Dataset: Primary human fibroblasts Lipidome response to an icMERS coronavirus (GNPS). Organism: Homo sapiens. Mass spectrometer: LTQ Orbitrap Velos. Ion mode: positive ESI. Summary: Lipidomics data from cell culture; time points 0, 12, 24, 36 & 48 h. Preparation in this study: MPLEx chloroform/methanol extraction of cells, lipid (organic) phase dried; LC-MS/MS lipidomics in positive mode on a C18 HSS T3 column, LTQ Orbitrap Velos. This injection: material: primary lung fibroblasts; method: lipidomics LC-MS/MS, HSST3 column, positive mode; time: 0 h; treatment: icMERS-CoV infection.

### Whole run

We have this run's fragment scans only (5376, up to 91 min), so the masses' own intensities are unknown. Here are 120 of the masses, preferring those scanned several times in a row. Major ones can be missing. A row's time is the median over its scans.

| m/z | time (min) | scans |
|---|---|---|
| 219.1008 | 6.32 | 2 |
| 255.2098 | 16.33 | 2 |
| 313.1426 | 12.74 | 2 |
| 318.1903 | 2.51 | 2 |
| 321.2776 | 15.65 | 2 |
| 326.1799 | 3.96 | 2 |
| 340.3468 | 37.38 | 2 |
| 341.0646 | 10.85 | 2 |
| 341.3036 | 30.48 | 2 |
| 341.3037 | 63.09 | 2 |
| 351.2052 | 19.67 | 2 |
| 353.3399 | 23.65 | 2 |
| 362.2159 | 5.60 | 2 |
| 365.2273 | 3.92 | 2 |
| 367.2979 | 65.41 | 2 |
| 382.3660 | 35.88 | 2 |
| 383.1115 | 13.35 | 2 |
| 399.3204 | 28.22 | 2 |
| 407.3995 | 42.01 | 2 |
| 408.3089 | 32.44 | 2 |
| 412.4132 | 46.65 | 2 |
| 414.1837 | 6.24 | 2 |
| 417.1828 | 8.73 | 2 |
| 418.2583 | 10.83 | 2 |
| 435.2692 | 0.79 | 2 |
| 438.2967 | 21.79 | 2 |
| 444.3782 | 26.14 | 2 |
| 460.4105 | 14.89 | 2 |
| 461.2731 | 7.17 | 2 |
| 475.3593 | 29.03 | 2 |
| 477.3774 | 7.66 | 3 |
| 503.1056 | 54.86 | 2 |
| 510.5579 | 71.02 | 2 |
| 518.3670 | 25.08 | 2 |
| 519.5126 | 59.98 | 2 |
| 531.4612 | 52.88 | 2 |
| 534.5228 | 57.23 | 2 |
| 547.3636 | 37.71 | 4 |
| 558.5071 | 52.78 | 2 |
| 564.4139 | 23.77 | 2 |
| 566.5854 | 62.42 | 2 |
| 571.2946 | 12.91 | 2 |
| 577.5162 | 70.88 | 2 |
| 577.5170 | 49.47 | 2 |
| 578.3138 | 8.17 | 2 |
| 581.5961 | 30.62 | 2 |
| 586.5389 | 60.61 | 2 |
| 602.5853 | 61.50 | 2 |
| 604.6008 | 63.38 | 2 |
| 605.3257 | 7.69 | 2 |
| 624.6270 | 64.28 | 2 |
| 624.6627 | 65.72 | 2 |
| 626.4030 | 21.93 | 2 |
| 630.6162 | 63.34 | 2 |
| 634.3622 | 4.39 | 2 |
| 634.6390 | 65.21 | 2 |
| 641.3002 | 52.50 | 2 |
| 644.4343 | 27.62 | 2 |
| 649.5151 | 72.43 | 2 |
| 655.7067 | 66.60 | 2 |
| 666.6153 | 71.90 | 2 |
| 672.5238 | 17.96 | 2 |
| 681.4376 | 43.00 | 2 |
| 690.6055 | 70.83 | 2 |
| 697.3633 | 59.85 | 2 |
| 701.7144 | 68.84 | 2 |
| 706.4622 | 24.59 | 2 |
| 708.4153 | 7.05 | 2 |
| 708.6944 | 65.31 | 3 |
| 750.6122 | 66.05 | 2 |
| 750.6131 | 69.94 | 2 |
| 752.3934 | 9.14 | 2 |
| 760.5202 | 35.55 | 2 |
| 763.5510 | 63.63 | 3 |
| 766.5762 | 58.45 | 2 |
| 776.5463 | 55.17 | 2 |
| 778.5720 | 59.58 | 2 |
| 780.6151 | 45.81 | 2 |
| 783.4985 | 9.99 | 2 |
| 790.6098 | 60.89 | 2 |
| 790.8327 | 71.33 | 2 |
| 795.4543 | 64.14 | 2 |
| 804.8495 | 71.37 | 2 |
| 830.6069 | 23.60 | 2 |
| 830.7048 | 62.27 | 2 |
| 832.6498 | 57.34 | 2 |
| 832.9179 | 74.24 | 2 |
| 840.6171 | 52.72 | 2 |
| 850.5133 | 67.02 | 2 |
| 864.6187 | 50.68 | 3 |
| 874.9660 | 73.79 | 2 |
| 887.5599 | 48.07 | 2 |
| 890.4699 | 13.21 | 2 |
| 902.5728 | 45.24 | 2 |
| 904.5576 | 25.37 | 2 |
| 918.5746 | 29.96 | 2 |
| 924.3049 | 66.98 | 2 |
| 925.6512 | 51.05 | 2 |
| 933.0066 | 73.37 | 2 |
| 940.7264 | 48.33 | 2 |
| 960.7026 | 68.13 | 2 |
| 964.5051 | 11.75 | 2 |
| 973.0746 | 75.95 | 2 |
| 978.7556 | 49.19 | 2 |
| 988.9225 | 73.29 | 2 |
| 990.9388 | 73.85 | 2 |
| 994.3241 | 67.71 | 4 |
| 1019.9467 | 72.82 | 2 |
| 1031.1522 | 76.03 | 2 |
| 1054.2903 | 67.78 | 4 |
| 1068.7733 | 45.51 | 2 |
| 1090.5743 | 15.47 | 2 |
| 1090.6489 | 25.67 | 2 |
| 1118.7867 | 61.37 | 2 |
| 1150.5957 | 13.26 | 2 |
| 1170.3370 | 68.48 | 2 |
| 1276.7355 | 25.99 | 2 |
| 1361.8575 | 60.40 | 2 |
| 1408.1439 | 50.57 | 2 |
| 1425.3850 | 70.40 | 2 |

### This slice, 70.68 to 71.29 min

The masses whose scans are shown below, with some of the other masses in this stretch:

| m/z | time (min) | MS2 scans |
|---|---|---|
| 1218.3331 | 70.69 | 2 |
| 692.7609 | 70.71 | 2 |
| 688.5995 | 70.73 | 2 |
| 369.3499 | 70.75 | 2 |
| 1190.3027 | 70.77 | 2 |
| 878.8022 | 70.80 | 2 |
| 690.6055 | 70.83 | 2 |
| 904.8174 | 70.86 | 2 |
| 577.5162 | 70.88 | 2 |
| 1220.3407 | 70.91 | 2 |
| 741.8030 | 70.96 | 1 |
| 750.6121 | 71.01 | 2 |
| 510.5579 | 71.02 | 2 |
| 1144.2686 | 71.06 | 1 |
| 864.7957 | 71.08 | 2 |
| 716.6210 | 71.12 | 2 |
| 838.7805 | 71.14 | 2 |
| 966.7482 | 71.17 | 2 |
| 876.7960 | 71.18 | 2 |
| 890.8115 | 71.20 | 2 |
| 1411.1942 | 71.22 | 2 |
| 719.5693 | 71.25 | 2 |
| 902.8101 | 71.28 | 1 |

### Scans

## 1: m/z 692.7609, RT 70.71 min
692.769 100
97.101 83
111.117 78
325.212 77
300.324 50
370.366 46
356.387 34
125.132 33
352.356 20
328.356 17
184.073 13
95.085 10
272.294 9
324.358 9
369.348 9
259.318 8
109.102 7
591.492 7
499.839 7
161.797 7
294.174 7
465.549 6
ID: Likely inorganic or metal-containing ion. This scan alone may not settle the call.

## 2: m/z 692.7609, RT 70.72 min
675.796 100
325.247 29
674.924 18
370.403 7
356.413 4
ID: Likely inorganic or metal-containing ion.

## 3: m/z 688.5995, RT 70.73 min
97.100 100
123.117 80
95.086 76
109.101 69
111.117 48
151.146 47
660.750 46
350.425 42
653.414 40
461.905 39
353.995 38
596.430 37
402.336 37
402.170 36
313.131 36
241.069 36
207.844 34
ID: Best ion formula, uncertain: C47H78NO2+.

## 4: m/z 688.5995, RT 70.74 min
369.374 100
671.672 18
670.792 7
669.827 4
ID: Best ion formula, uncertain: C47H78NO2+. This scan alone may not settle the call.

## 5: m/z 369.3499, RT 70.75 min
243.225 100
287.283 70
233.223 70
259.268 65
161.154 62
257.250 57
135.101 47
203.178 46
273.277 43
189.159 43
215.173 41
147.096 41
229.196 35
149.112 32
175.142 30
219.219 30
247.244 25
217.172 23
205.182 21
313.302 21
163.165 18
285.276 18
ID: Composition C27H45+; not identified further. This scan alone may not settle the call. Much of the strong signal is not assigned to this ion.

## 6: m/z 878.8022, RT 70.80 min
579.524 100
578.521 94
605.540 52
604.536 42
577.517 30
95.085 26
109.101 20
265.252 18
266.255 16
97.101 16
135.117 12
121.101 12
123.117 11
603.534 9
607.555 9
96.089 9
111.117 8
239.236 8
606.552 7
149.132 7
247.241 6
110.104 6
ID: Fragments with one fitting formula: 149.132 C11H17+, 135.117 C10H15+, 123.117 C9H15+, 121.101 C9H13+, 111.117 C8H15+, 109.101 C8H13+, 97.101 C7H13+, 95.085 C7H11+.

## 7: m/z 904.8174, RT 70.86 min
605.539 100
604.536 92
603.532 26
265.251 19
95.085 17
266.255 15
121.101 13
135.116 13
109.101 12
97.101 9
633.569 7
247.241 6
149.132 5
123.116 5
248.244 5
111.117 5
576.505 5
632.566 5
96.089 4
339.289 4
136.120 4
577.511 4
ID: Best ion formula, uncertain: C57H108NO6+. The selected precursor is its M+2 isotope peak.

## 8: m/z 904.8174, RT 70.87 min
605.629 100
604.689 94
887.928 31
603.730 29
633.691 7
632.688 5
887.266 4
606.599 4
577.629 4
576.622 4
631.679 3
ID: Best ion formula, uncertain: C57H108NO6+. The selected precursor is its M+2 isotope peak.

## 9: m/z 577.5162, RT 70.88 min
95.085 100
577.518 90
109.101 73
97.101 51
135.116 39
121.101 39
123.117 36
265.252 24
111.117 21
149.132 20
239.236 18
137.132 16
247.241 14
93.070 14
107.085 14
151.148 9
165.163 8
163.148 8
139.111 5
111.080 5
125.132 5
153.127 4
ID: Composition C37H69O4+; not identified further.
Fragment ions: 93.070 = C7H9+; 95.085 = C7H11+; 97.101 = C7H13+; 107.085 = C8H11+; 109.101 = C8H13+; 111.080 = C7H11O+; 111.117 = C8H15+; 121.101 = C9H13+; 123.117 = C9H15+; 125.132 = C9H17+; 135.116 = C10H15+; 137.132 = C10H17+; 139.111 = C9H15O+; 149.132 = C11H17+; 151.148 = C11H19+; 153.127 = C10H17O+; 163.148 = C12H19+; 165.163 = C12H21+; 239.236 = C16H31O+; 247.241 = C18H31+; 265.252 = C18H33O+; 577.518 = C37H69O4+ precursor

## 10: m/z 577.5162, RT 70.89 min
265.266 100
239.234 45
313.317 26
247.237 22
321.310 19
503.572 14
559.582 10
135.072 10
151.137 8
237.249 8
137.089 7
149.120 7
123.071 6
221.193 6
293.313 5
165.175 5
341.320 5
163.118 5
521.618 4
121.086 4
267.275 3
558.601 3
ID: Composition C37H69O4+; not identified further. This scan alone may not settle the call.

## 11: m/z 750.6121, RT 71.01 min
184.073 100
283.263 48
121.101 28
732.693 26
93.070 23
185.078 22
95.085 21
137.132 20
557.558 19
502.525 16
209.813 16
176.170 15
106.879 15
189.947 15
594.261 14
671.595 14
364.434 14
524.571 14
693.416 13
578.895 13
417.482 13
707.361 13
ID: Fragments with one fitting formula: 137.132 C10H17+, 121.101 C9H13+, 95.085 C7H11+, 93.070 C7H9+.

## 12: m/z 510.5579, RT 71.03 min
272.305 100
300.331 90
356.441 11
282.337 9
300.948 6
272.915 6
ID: Composition C34H72NO+; not identified further. This scan alone may not settle the call. Much of the strong signal is not assigned to this ion.

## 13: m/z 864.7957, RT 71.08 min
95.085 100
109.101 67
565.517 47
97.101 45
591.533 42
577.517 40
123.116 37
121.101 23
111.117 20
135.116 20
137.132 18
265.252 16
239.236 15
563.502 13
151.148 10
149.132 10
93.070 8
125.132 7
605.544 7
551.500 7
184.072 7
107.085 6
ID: Lipid: TG 51:1 (C54H102O6, [M+NH4]+). Only the total of carbons and double bonds is known.
Fragment ions: 93.070 = C7H9+; 95.085 = C7H11+; 97.101 = C7H13+; 107.085 = C8H11+; 109.101 = C8H13+; 111.117 = C8H15+; 121.101 = C9H13+; 123.116 = C9H15+; 125.132 = C9H17+; 135.116 = C10H15+; 137.132 = C10H17+; 149.132 = C11H17+; 151.148 = C11H19+; 239.236 = C16H31O+; 265.252 = C18H33O+; 551.500 = C35H67O4+; 563.502 = C36H67O4+; 565.517 = C36H69O4+; 577.517 = C37H69O4+; 591.533 = C38H71O4+

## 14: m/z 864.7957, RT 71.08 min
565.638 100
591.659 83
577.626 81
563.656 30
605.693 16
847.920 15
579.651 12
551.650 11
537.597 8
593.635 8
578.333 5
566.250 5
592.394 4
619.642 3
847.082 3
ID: Composition C54H106NO6+; not identified further. This scan alone may not settle the call.

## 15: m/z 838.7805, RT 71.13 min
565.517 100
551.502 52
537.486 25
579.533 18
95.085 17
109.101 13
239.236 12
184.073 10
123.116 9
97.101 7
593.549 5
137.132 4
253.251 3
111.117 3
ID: Level 3: TG 49:0 | C52H100O6 | [M+NH4]+.
Fragment ions: 95.085 = C7H11+; 97.101 = C7H13+; 109.101 = C8H13+; 123.116 = C9H15+; 137.132 = C10H17+; 239.236 = C16H31O+; 537.486 = C34H65O4+; 551.502 = C35H67O4+; 565.517 = C36H69O4+; 579.533 = C37H71O4+; 593.549 = C38H73O4+

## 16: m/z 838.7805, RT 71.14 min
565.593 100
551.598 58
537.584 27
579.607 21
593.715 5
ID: Best ion formula, uncertain: C52H104NO6+.
Fragment ions: 579.607 = C39H79O2+

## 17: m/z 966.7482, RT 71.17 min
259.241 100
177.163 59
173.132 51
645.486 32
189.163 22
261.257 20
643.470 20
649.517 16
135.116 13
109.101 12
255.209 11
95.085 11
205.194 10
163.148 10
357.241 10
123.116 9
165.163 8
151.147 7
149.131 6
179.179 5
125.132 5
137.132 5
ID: C63H100NO6+; most likely C63H96O6 as [M+NH4]+. No structure assigned.
Fragment ions: 95.085 = C7H11+; 109.101 = C8H13+; 123.116 = C9H15+; 125.132 = C9H17+; 135.116 = C10H15+; 137.132 = C10H17+; 149.131 = C11H17+; 151.147 = C11H19+; 163.148 = C12H19+; 165.163 = C12H21+; 173.132 = C13H17+; 177.163 = C13H21+; 179.179 = C13H23+; 189.163 = C14H21+; 205.194 = C15H25+; 255.209 = C19H27+; 259.241 = C19H31+; 261.257 = C19H33+; 357.241 = C23H33O3+; 643.470 = C43H63O4+; 645.486 = C43H65O4+; 649.517 = C43H69O4+

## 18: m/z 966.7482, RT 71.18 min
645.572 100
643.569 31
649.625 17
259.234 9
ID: Best ion formula, uncertain: C56H105NO9P+.
Fragment ions: 649.625 = C46H81O+

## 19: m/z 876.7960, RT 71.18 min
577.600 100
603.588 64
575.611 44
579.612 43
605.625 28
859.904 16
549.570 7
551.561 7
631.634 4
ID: Composition C55H106NO6+; not identified further. This scan alone may not settle the call.

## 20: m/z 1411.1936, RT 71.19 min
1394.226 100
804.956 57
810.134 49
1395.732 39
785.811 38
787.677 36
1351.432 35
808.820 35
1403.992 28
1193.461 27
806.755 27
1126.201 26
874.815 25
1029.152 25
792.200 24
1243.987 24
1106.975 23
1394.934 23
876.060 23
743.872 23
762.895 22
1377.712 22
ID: Best ion formula, uncertain: C98H156NO4+. This ion alone may not settle the call. Much of the strong signal is not assigned to this ion.

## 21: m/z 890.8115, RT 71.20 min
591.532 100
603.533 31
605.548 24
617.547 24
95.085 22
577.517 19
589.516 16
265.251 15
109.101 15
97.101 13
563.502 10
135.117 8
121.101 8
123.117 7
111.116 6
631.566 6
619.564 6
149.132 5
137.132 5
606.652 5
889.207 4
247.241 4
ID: [M+NH4]+ of TG 53:2, C56H104O6 (rule-based lipid annotation).
Fragment ions: 95.085 = C7H11+; 97.101 = C7H13+; 109.101 = C8H13+; 111.116 = C8H15+; 121.101 = C9H13+; 123.117 = C9H15+; 135.117 = C10H15+; 137.132 = C10H17+; 149.132 = C11H17+; 247.241 = C18H31+; 265.251 = C18H33O+; 563.502 = C36H67O4+; 577.517 = C37H69O4+; 589.516 = C38H69O4+; 591.532 = C38H71O4+; 603.533 = C39H71O4+; 605.548 = C39H73O4+; 606.652 = C41H84NO+; 617.547 = C40H73O4+; 619.564 = C40H75O4+; 631.566 = C41H75O4+

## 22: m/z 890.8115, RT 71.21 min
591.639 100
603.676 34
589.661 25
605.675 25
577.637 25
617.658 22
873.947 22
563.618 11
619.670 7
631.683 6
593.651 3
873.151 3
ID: Best ion formula, uncertain: C56H108NO6+. This scan alone may not settle the call.

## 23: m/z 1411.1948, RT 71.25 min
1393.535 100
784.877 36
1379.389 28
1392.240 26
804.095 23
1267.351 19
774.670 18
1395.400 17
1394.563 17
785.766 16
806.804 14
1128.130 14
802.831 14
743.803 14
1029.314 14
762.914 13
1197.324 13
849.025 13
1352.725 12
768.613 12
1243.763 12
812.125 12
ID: Best ion formula, uncertain: C98H156NO4+. This ion alone may not settle the call. Much of the strong signal is not assigned to this ion.

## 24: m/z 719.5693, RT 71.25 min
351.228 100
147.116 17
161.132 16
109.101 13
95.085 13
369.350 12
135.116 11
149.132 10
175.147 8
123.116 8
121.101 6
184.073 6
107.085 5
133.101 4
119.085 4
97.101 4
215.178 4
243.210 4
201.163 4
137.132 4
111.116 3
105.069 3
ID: Probably CE 22:6, C49H76O2, as [M+Na]+.
Fragment ions: 95.085 = C7H11+; 97.101 = C7H13+; 107.085 = C8H11+; 109.101 = C8H13+; 119.085 = C9H11+; 121.101 = C9H13+; 123.116 = C9H15+; 133.101 = C10H13+; 135.116 = C10H15+; 147.116 = C11H15+; 149.132 = C11H17+; 161.132 = C12H17+; 175.147 = C13H19+; 351.228 = C22H32NaO2+; 369.350 = C27H45+

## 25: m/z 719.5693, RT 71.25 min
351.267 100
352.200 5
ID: Tentatively the lipid CE 22:6 (C49H76O2, [M+Na]+). This ion alone may not settle the call.
Fragment ions: 351.267 = C25H35O+

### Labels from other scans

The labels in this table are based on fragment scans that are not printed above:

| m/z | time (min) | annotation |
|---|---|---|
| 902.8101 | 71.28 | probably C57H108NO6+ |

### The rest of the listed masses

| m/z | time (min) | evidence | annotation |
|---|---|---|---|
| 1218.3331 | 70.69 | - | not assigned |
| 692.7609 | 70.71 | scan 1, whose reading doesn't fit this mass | not assigned |
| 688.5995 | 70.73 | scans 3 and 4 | tentatively C47H78NO2+ |
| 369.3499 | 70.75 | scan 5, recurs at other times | probably C27H45+ (the spectrum may be mixed) (perhaps background, or a peak's tail) |
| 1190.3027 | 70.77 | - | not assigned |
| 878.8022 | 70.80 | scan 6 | not assigned |
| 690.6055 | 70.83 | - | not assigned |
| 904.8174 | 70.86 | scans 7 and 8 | perhaps an isotope peak of C57H108NO6+ |
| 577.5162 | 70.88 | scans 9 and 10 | C37H69O4+ |
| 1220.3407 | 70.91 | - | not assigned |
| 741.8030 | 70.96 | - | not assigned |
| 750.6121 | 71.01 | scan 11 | not assigned |
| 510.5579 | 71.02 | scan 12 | probably C34H72NO+ (the spectrum may be mixed) |
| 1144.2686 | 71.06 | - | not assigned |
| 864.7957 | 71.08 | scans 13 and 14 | TG 51:1, C54H102O6 [M+NH4]+ |
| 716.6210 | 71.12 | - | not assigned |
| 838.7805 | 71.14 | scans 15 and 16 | TG 49:0, C52H100O6 [M+NH4]+ |
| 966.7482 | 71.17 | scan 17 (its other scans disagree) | probably C63H96O6 [M+NH4]+ |
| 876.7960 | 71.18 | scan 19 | probably C55H106NO6+ |
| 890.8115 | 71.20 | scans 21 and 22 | TG 53:2, C56H104O6 [M+NH4]+ |
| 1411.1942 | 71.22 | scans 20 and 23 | tentatively C98H156NO4+ (the spectrum may be mixed) |
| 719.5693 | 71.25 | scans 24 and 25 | likely CE 22:6, C49H76O2 [M+Na]+ |